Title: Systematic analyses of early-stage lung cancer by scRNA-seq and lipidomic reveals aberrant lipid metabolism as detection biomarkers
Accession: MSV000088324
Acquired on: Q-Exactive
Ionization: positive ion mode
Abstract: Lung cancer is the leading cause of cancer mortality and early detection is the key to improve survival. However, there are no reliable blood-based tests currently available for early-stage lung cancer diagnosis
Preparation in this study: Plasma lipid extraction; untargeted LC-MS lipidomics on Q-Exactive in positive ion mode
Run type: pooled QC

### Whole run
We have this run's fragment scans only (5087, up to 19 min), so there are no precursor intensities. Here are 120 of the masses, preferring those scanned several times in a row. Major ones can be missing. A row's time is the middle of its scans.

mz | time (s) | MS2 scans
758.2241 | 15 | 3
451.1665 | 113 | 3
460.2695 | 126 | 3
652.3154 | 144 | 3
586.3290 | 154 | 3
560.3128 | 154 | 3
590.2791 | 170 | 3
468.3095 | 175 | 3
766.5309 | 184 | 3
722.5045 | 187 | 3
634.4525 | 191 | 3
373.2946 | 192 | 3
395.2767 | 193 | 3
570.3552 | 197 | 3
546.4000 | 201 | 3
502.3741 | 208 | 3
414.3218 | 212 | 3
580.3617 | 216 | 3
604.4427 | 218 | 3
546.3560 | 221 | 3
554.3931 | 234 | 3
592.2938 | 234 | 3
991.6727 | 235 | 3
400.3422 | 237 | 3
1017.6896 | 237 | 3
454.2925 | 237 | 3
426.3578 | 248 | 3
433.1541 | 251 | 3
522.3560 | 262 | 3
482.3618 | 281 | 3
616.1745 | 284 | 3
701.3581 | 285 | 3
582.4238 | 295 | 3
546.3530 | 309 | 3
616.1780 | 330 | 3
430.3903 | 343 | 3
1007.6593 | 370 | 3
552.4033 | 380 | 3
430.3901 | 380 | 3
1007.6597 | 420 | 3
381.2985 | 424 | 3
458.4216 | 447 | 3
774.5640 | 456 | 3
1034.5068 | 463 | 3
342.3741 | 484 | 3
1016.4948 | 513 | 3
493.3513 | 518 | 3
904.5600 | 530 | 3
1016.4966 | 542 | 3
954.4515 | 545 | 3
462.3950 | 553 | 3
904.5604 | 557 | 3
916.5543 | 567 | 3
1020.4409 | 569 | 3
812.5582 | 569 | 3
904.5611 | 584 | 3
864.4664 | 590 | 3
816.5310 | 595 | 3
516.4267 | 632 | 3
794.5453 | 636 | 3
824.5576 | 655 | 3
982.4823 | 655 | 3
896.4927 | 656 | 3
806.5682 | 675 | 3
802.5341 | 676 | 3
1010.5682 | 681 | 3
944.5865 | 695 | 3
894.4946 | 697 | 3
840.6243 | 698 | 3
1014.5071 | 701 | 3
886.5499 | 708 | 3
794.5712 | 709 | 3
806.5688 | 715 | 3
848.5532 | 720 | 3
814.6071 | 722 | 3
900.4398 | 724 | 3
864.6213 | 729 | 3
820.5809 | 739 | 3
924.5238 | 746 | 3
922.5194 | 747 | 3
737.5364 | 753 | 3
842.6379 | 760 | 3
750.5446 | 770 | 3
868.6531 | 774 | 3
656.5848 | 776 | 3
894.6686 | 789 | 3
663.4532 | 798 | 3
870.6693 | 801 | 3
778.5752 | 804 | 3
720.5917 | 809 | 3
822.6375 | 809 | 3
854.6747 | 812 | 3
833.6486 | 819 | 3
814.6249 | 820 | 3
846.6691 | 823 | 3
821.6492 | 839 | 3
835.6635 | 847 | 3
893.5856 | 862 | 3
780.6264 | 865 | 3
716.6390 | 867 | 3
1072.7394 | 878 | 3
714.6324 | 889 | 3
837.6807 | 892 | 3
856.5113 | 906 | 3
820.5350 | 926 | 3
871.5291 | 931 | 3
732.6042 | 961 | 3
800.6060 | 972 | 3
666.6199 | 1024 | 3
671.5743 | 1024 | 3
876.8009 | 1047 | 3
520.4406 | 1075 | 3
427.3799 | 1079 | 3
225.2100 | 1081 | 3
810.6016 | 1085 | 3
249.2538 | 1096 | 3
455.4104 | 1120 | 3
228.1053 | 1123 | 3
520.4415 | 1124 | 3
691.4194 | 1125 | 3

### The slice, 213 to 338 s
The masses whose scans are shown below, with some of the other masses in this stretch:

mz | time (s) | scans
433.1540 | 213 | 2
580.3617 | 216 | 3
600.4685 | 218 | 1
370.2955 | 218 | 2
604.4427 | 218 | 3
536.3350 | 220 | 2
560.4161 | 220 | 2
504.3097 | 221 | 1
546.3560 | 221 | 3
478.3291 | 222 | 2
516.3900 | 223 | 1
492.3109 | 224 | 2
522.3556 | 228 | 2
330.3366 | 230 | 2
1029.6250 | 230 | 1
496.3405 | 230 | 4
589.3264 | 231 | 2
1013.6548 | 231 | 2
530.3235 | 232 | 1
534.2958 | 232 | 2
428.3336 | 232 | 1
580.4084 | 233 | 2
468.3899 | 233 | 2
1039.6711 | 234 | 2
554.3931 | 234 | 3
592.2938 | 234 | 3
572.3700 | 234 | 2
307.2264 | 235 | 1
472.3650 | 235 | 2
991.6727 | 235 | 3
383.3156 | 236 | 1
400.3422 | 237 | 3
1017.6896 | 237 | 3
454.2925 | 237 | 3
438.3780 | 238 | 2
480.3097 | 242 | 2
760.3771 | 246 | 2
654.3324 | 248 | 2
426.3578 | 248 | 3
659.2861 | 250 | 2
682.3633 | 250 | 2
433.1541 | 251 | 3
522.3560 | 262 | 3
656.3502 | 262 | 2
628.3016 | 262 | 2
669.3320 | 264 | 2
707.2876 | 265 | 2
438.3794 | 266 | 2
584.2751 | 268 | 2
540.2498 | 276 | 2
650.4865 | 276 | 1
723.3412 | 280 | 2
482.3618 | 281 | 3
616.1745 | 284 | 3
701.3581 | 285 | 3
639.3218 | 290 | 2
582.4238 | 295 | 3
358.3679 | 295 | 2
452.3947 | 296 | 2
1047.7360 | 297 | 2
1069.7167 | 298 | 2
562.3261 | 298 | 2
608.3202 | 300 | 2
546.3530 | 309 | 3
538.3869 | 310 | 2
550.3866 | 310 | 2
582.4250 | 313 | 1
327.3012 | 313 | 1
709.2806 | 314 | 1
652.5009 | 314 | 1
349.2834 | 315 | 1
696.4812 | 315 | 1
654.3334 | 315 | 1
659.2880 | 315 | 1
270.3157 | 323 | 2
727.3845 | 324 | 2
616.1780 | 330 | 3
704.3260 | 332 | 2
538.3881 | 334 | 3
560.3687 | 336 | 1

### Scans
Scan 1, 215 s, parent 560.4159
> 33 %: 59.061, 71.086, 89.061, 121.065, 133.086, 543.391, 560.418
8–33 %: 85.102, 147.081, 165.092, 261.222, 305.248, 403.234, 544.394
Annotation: C30H58NO8+; most likely C30H54O8 as [M+NH4]+. No structure assigned. Confidence 0.99.
Peaks: 560.418: precursor | 543.391: C30H55O8+ | 403.234: C20H35O8+ | 305.248: C20H33O2+ | 261.222: C18H29O+ | 165.092: C10H13O2+ | 147.081: C10H11O+ | 121.065: C8H9O+ | 85.102: C6H13+ | 71.086: C5H11+

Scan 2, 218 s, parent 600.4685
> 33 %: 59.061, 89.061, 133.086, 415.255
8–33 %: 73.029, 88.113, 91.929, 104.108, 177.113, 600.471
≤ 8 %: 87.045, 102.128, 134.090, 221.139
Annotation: Ion formula C30H66NO10+; adduct and structure open. Confidence 0.98. Class: Organooxygen compounds.
Peaks: 600.471: precursor | 415.255: C18H39O10+ | 177.113: C8H17O4+ | 133.086: C6H13O3+ | 89.061: C4H9O2+ | 87.045: C4H7O2+ | 73.029: C3H5O2+

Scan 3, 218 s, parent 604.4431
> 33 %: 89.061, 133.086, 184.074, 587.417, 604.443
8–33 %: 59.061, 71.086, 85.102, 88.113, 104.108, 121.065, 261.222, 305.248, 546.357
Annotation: Precursor ion composition C32H62NO9+; no structure assigned.
Peaks: 604.443: precursor | 587.417: C32H59O9+ | 305.248: C20H33O2+ | 261.222: C18H29O+ | 121.065: C8H9O+ | 85.102: C6H13+ | 71.086: C5H11+

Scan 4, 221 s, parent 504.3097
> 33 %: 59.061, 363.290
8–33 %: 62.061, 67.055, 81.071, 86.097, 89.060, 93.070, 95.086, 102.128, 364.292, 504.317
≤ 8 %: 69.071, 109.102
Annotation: Level 3: LPE 20:3 | C25H46NO7P | [M+H]+. Double-bond position and branching are not determined.
Peaks: 504.317: precursor | 363.290: C23H39O3+ | 109.102: C8H13+ | 102.128: C6H16N+ | 95.086: C7H11+ | 93.070: C7H9+ | 81.071: C6H9+ | 69.071: C5H9+ | 67.055: C5H7+ | 62.061: C2H8NO+

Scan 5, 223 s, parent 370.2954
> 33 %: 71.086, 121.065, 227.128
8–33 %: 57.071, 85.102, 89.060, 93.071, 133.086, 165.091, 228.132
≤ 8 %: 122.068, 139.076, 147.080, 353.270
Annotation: C21H40NO4+; most likely C21H36O4 as [M+NH4]+. No structure assigned. Confidence 0.97. Class: Phenol ethers.
Peaks: 227.128: C12H19O4+ | 165.091: C10H13O2+ | 121.065: C8H9O+ | 93.071: C7H9+ | 85.102: C6H13+ | 71.086: C5H11+ | 57.071: C4H9+
Possible structures for C21H36O4 [M+NH4]+ (probability): 29% CCCCCCC(C)(C)c1ccc(OCCOCCOCCO)cc1 | 71% none of these

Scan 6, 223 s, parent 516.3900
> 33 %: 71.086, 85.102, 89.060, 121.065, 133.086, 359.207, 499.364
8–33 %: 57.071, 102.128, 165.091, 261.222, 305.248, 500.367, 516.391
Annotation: Ion formula C28H54NO7+; adduct and structure open. Confidence 0.99. Class: Benzene and substituted derivatives.
Peaks: 516.391: precursor | 499.364: C28H51O7+ | 359.207: C18H31O7+ | 261.222: C18H29O+ | 165.091: C10H13O2+ | 121.065: C8H9O+ | 85.102: C6H13+ | 71.086: C5H11+ | 57.071: C4H9+

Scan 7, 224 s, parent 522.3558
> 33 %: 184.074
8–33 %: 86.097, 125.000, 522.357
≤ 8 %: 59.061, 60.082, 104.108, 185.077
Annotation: Lipid: LPC 18:1 (C26H52NO7P, [M+H]+).
Peaks: 522.357: precursor | 125.000: C2H6O4P+ | 86.097: C5H12N+

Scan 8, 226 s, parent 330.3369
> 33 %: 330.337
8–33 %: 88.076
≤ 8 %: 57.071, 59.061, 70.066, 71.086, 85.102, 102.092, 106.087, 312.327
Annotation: Ion formula C20H44NO2+; adduct and structure open. Confidence 1.00.
Peaks: 330.337: precursor | 312.327: C20H42NO+ | 85.102: C6H13+ | 71.086: C5H11+ | 57.071: C4H9+

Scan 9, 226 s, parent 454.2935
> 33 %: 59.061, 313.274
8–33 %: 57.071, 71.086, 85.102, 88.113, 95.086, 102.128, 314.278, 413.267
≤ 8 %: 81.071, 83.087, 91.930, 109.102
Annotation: Lipid: LPE 16:0 (C21H44NO7P, [M+H]+).
Peaks: 413.267: C19H42O7P+ | 313.274: C19H37O3+ | 109.102: C8H13+ | 102.128: C6H16N+ | 95.086: C7H11+ | 88.113: C5H14N+ | 85.102: C6H13+ | 83.087: C6H11+ | 81.071: C6H9+ | 71.086: C5H11+ | 57.071: C4H9+

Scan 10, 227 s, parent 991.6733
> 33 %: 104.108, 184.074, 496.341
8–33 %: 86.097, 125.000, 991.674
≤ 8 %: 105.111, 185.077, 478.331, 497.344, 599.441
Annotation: Ion formula C48H101N2O14P2+; adduct and structure open. Confidence 0.98.
Peaks: 991.674: precursor | 104.108: C5H14NO+ | 86.097: C5H12N+

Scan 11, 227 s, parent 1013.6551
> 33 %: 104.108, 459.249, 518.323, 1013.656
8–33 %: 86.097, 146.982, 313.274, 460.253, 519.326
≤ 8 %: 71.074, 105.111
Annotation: Ion formula C48H100N2NaO14P2+; adduct and structure open. Confidence 0.99. Class: Glycerophospholipids.
Peaks: 1013.656: precursor | 104.108: C5H14NO+ | 86.097: C5H12N+

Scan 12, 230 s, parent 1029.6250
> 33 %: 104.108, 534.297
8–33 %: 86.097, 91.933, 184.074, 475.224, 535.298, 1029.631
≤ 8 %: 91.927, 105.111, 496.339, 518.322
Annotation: Ion formula C48H100KN2O14P2+; adduct and structure open. Another ion of the same compound would help confirm this. Confidence 0.92.
Peaks: 1029.631: precursor | 104.108: C5H14NO+ | 86.097: C5H12N+

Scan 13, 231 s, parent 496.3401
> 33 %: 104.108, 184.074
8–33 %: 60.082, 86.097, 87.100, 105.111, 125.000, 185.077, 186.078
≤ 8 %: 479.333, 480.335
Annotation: Fragments are those of a lysophosphatidylcholine. Mass fits LPC 16:0, C24H50NO7P, as [M+H]+.
Peaks: 125.000: C2H6O4P+ | 104.108: C5H14NO+ | 86.097: C5H12N+ | 60.082: C3H10N+

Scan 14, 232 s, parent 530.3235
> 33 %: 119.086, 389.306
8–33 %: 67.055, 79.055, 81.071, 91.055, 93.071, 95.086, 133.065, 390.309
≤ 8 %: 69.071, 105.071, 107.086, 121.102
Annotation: Level 3: LPE 22:4 | C27H48NO7P | [M+H]+.
Peaks: 389.306: C25H41O3+ | 133.065: C9H9O+ | 121.102: C9H13+ | 119.086: C9H11+ | 107.086: C8H11+ | 105.071: C8H9+ | 95.086: C7H11+ | 93.071: C7H9+ | 91.055: C7H7+ | 81.071: C6H9+ | 79.055: C6H7+ | 69.071: C5H9+ | 67.055: C5H7+

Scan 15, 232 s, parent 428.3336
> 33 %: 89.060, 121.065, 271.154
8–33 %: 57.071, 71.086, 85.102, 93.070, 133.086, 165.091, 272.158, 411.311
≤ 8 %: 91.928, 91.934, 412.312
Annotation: C24H46NO5+; most likely C24H42O5 as [M+NH4]+. No structure assigned. Confidence 0.99.
Peaks: 411.311: C24H43O5+ | 271.154: C14H23O5+ | 165.091: C10H13O2+ | 121.065: C8H9O+ | 93.070: C7H9+ | 85.102: C6H13+ | 71.086: C5H11+ | 57.071: C4H9+

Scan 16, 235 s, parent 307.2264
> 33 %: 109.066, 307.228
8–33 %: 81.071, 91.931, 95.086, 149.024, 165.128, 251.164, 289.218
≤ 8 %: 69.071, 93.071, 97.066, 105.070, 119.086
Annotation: Ion formula C19H31O3+; adduct and structure open. Confidence 1.00.
Peaks: 307.228: precursor | 289.218: C19H29O2+ | 251.164: C15H23O3+ | 165.128: C11H17O+ | 119.086: C9H11+ | 109.066: C7H9O+ | 105.070: C8H9+ | 97.066: C6H9O+ | 95.086: C7H11+ | 93.071: C7H9+ | 81.071: C6H9+ | 69.071: C5H9+

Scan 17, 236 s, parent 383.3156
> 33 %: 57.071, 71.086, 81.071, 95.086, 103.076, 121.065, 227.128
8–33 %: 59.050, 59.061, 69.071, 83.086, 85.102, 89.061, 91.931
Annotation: Ion formula C23H43O4+; adduct and structure open. Another ion of the same compound would help confirm this. Confidence 0.96.
Peaks: 227.128: C12H19O4+ | 121.065: C8H9O+ | 103.076: C5H11O2+ | 95.086: C7H11+ | 85.102: C6H13+ | 83.086: C6H11+ | 81.071: C6H9+ | 71.086: C5H11+ | 69.071: C5H9+ | 59.050: C3H7O+ | 57.071: C4H9+

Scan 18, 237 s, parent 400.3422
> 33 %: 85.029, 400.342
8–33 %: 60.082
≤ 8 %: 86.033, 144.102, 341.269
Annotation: Ion formula C23H46NO4+; adduct and structure open. Confidence 1.00. Class: Fatty Acyls.
Peaks: 400.342: precursor | 341.269: C20H37O4+ | 85.029: C4H5O2+ | 60.082: C3H10N+

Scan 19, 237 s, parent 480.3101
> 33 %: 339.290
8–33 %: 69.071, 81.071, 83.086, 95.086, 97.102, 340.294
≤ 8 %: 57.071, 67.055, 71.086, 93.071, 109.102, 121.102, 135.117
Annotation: Fragments are those of a lysophosphatidylethanolamine. Mass fits LPE 18:1, C23H46NO7P, as [M+H]+.
Peaks: 339.290: C21H39O3+ | 135.117: C10H15+ | 121.102: C9H13+ | 109.102: C8H13+ | 97.102: C7H13+ | 95.086: C7H11+ | 93.071: C7H9+ | 83.086: C6H11+ | 81.071: C6H9+ | 69.071: C5H9+ | 67.055: C5H7+ | 57.071: C4H9+

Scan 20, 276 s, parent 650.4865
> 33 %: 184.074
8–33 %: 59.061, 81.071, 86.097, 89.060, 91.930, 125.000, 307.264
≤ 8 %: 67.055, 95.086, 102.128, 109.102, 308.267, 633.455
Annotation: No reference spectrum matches. Formula: undetermined. Low-mass fragments fit 95.086 C7H11+, 89.060 C4H9O2+, 86.097 C5H12N+, 81.071 C6H9+, 67.055 C5H7+, 59.061 C2H7N2+.

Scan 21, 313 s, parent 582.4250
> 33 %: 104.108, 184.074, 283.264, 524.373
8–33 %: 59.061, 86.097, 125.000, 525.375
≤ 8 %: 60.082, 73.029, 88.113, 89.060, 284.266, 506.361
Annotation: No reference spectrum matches. Formula: undetermined. Low-mass fragments fit 104.108 C5H14NO+, 89.060 C4H9O2+, 86.097 C5H12N+, 60.082 C3H10N+, 59.061 C2H7N2+.

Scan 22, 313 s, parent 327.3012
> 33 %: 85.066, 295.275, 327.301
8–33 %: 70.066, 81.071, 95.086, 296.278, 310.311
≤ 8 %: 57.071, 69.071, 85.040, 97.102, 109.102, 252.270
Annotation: C19H39N2O2+; most likely C19H38N2O2 as [M+H]+. No structure assigned. Confidence 0.85.
Peaks: 327.301: precursor | 295.275: C18H35N2O+ | 252.270: C17H34N+ | 109.102: C8H13+ | 97.102: C7H13+ | 95.086: C7H11+ | 85.066: C5H9O+ | 85.040: C3H5N2O+ | 81.071: C6H9+ | 70.066: C4H8N+ | 69.071: C5H9+ | 57.071: C4H9+

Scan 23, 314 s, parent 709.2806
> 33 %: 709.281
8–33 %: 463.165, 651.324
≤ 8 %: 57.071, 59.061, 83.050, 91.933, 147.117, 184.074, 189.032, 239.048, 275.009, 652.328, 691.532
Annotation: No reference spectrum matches. Formula: undetermined. Low-mass fragments fit 59.061 C2H7N2+, 57.071 C4H9+.

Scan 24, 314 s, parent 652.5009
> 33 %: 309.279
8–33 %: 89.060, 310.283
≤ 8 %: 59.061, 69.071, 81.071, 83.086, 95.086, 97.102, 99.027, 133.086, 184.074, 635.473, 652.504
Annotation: [M+NH4]+ of C34H66O10; a weak lead is CCCCCCCCC=CCCCCCCCC(=O)OCCOCCOCCOCCOCCOCCOCCOCCO or something close to it. Confidence 0.58. Class: Fatty Acyls.
Peaks: 652.504: precursor | 635.473: C34H67O10+ | 309.279: C20H37O2+ | 95.086: C7H11+ | 83.086: C6H11+ | 69.071: C5H9+

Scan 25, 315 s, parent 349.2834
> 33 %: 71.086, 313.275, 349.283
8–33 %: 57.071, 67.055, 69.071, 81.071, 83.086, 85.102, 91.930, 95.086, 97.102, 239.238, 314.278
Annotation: Appears at about the same time as scan 22, and together they fit one molecule, C19H38N2O2, as [M+H]+ there and [M+Na]+ here. So this ion is probably C19H38N2NaO2+.
Peaks: 349.283: precursor | 239.238: C16H31O+ | 97.102: C7H13+ | 95.086: C7H11+ | 85.102: C6H13+ | 83.086: C6H11+ | 81.071: C6H9+ | 71.086: C5H11+ | 69.071: C5H9+ | 67.055: C5H7+ | 57.071: C4H9+

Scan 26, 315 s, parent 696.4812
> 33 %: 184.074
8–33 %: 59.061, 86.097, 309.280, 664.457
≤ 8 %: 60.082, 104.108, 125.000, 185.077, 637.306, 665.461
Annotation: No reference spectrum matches. Formula: undetermined. Losses from the precursor: CH4O to 664.457. Low-mass fragments fit 86.097 C5H12N+, 59.061 C2H7N2+.

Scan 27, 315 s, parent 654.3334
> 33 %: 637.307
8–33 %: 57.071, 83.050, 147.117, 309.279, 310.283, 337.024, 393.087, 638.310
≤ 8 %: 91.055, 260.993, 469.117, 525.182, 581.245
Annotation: [M+NH4]+ of C33H50O8P2; best candidate, uncertain: CC(C)(C)c1ccc(OP2(=O)OCC3(CO2)COP(=O)(Oc2ccc(C(C)(C)C)cc2C(C)(C)C)OC3)c(C(C)(C)C)c1. Confidence 0.62.
Peaks: 637.307: C33H51O8P2+ | 581.245: C29H43O8P2+ | 525.182: C25H35O8P2+ | 393.087: C15H23O8P2+ | 309.279: C20H37O2+ | 260.993: C5H11O8P2+ | 147.117: C11H15+ | 83.050: C5H7O+ | 57.071: C4H9+
Possible structures for C33H50O8P2 [M+NH4]+ (probability): 62% CC(C)(C)c1ccc(OP2(=O)OCC3(CO2)COP(=O)(Oc2ccc(C(C)(C)C)cc2C(C)(C)C)OC3)c(C(C)(C)C)c1 | 38% none of these

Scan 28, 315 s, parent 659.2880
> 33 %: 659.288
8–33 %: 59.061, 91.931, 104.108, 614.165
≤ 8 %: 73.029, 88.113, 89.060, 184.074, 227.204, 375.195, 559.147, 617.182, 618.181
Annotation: Appears at about the same time as scan 27, and the two masses fit one molecule, C33H50O8P2, as [M+NH4]+ there and [M+Na]+ here. That would make the ion C33H50NaO8P2+.

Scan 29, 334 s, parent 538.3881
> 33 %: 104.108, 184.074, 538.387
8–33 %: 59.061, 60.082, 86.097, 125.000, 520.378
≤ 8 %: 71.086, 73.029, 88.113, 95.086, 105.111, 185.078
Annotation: lysophosphatidylcholine; LPC 19:0; C27H56NO7P; [M+H]+.
Peaks: 538.387: precursor | 520.378: C27H55NO6P+ | 125.000: C2H6O4P+ | 104.108: C5H14NO+ | 86.097: C5H12N+ | 60.082: C3H10N+

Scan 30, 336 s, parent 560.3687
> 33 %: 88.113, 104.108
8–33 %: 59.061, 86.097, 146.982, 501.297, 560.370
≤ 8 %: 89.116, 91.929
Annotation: Comes out with scan 29, and together they fit one molecule, C27H56NO7P, as [M+H]+ there and [M+Na]+ here. Tentatively the lipid LPC 19:0 (C27H56NO7P, [M+Na]+). Confidence 0.59.
Peaks: 560.370: precursor | 501.297: C24H47NaO7P+ | 146.982: C2H5NaO4P+ | 104.108: C5H14NO+ | 88.113: C5H14N+ | 86.097: C5H12N+

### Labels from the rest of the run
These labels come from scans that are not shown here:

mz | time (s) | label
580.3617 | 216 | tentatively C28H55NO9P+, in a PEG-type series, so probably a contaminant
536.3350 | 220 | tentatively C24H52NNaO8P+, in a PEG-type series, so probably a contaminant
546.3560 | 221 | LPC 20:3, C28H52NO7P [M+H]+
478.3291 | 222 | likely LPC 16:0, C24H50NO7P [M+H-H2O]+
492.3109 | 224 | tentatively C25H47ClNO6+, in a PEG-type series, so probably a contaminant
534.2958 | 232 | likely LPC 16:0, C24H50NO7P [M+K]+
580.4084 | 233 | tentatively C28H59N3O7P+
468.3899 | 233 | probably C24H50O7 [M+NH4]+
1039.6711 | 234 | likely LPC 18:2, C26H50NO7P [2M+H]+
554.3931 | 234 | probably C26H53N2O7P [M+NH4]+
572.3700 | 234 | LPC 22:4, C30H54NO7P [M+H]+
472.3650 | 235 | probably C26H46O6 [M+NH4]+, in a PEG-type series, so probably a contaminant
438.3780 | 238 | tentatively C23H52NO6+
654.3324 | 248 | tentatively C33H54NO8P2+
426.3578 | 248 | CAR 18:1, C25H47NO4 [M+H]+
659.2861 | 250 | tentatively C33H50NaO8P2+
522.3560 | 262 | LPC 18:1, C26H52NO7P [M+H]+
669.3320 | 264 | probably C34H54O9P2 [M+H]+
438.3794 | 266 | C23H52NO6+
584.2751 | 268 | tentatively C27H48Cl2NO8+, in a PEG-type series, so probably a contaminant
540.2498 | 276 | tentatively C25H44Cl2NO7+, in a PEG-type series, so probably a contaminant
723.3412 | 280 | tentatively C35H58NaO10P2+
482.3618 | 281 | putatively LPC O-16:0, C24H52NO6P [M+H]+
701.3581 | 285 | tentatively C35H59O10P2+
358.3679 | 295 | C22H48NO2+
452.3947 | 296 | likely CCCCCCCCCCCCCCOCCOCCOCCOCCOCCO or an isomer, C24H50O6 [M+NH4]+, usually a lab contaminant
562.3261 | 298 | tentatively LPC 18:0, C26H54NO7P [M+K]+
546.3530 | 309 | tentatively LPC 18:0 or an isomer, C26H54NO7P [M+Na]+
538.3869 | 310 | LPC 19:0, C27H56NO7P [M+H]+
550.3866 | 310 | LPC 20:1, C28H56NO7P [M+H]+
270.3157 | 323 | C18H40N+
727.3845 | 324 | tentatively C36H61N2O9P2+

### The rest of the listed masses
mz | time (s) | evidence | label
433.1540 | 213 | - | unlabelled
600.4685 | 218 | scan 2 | C30H66NO10+
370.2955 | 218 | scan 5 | probably C21H36O4 [M+NH4]+, in a PEG-type series, so probably a contaminant
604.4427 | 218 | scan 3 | C32H62NO9+, in a PEG-type series, so probably a contaminant
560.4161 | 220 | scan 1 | probably C30H54O8 [M+NH4]+, in a PEG-type series, so probably a contaminant
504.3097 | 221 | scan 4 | LPE 20:3, C25H46NO7P [M+H]+
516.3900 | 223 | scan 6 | C28H54NO7+, in a PEG-type series, so probably a contaminant
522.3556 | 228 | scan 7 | LPC 18:1, C26H52NO7P [M+H]+
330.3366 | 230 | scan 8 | C20H44NO2+
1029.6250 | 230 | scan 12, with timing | probably [2M+K]+ of the molecule that gives 534.2958 (likely LPC 16:0)
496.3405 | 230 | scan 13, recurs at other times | LPC 16:0, C24H50NO7P [M+H]+ (perhaps background, or a peak's tail)
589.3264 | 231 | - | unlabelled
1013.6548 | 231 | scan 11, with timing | probably [2M+Na]+ of the molecule that gives 534.2958 (likely LPC 16:0)
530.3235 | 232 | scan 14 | LPE 22:4, C27H48NO7P [M+H]+
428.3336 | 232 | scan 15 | probably C24H42O5 [M+NH4]+
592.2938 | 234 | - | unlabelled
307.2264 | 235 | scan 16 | C19H31O3+
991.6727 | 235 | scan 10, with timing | probably [2M+H]+ of the molecule that gives 534.2958 (likely LPC 16:0)
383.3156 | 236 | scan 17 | probably C23H43O4+
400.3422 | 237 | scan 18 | C23H46NO4+
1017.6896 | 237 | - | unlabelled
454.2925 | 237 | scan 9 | LPE 16:0, C21H44NO7P [M+H]+
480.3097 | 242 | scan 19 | LPE 18:1, C23H46NO7P [M+H]+
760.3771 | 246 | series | likely an ethoxylated polymer, in a series with steps of C2H4O
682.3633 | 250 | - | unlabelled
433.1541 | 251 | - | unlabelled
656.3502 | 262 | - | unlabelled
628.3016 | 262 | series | likely an ethoxylated polymer, in a series with steps of C2H4O
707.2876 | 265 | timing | probably [M+K]+ of the molecule that gives 669.3320 (C34H54O9P2)
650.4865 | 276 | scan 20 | unlabelled
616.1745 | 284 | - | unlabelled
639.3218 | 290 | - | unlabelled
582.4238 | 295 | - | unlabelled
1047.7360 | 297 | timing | probably [2M+H]+ of the molecule that gives 562.3261 (tentatively LPC 18:0)
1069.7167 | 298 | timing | probably [2M+Na]+ of the molecule that gives 562.3261 (tentatively LPC 18:0)
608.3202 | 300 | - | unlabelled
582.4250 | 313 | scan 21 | unlabelled
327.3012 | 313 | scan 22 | probably C19H38N2O2 [M+H]+
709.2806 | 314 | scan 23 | unlabelled
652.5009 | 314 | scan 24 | tentatively CCCCCCCCC=CCCCCCCCC(=O)OCCOCCOCCOCCOCCOCCOCCOCCO or an isomer, C34H66O10 [M+NH4]+, usually a lab contaminant
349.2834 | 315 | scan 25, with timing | probably [M+Na]+ of the molecule that gives 327.3012 (C19H38N2O2)
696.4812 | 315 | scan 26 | unlabelled
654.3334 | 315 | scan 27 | tentatively CC(C)(C)c1ccc(OP2(=O)OCC3(CO2)COP(=O)(Oc2ccc(C(C)(C)C)cc2C(C)(C)C)OC3)c(C(C)(C)C)c1, C33H50O8P2 [M+NH4]+, usually a lab contaminant
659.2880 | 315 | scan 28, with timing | probably [M+Na]+ of the molecule that gives 654.3334 (C33H50O8P2), usually a lab contaminant
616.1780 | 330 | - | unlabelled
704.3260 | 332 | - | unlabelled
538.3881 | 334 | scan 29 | LPC 19:0, C27H56NO7P [M+H]+
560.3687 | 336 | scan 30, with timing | probably [M+Na]+ of the molecule that gives 538.3881 (LPC 19:0)

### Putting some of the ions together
- At 232 s, 4 masses probably come from one molecule, likely LPC 16:0 (C24H50NO7P): 534.2958 [M+K]+, 991.6727 [2M+H]+, 1013.6548 [2M+Na]+ and 1029.6250 [2M+K]+.
- At 264 s, 2 masses probably come from one molecule, C34H54O9P2: 669.3320 [M+H]+ and 707.2876 [M+K]+.
- At 298 s, 3 masses probably come from one molecule, tentatively LPC 18:0 (C26H54NO7P): 562.3261 [M+K]+, 1047.7360 [2M+H]+ and 1069.7167 [2M+Na]+.
- At 313 s, 2 masses probably come from one molecule, C19H38N2O2: 327.3012 [M+H]+ and 349.2834 [M+Na]+.
- At 315 s, 2 masses probably come from one molecule, tentatively CC(C)(C)c1ccc(OP2(=O)OCC3(CO2)COP(=O)(Oc2ccc(C(C)(C)C)cc2C(C)(C)C)OC3)c(C(C)(C)C)c1 (C33H50O8P2), usually a lab contaminant: 654.3334 [M+NH4]+ and 659.2880 [M+Na]+.
- At 334 s, 2 masses probably come from one molecule, LPC 19:0 (C27H56NO7P): 538.3881 [M+H]+ and 560.3687 [M+Na]+.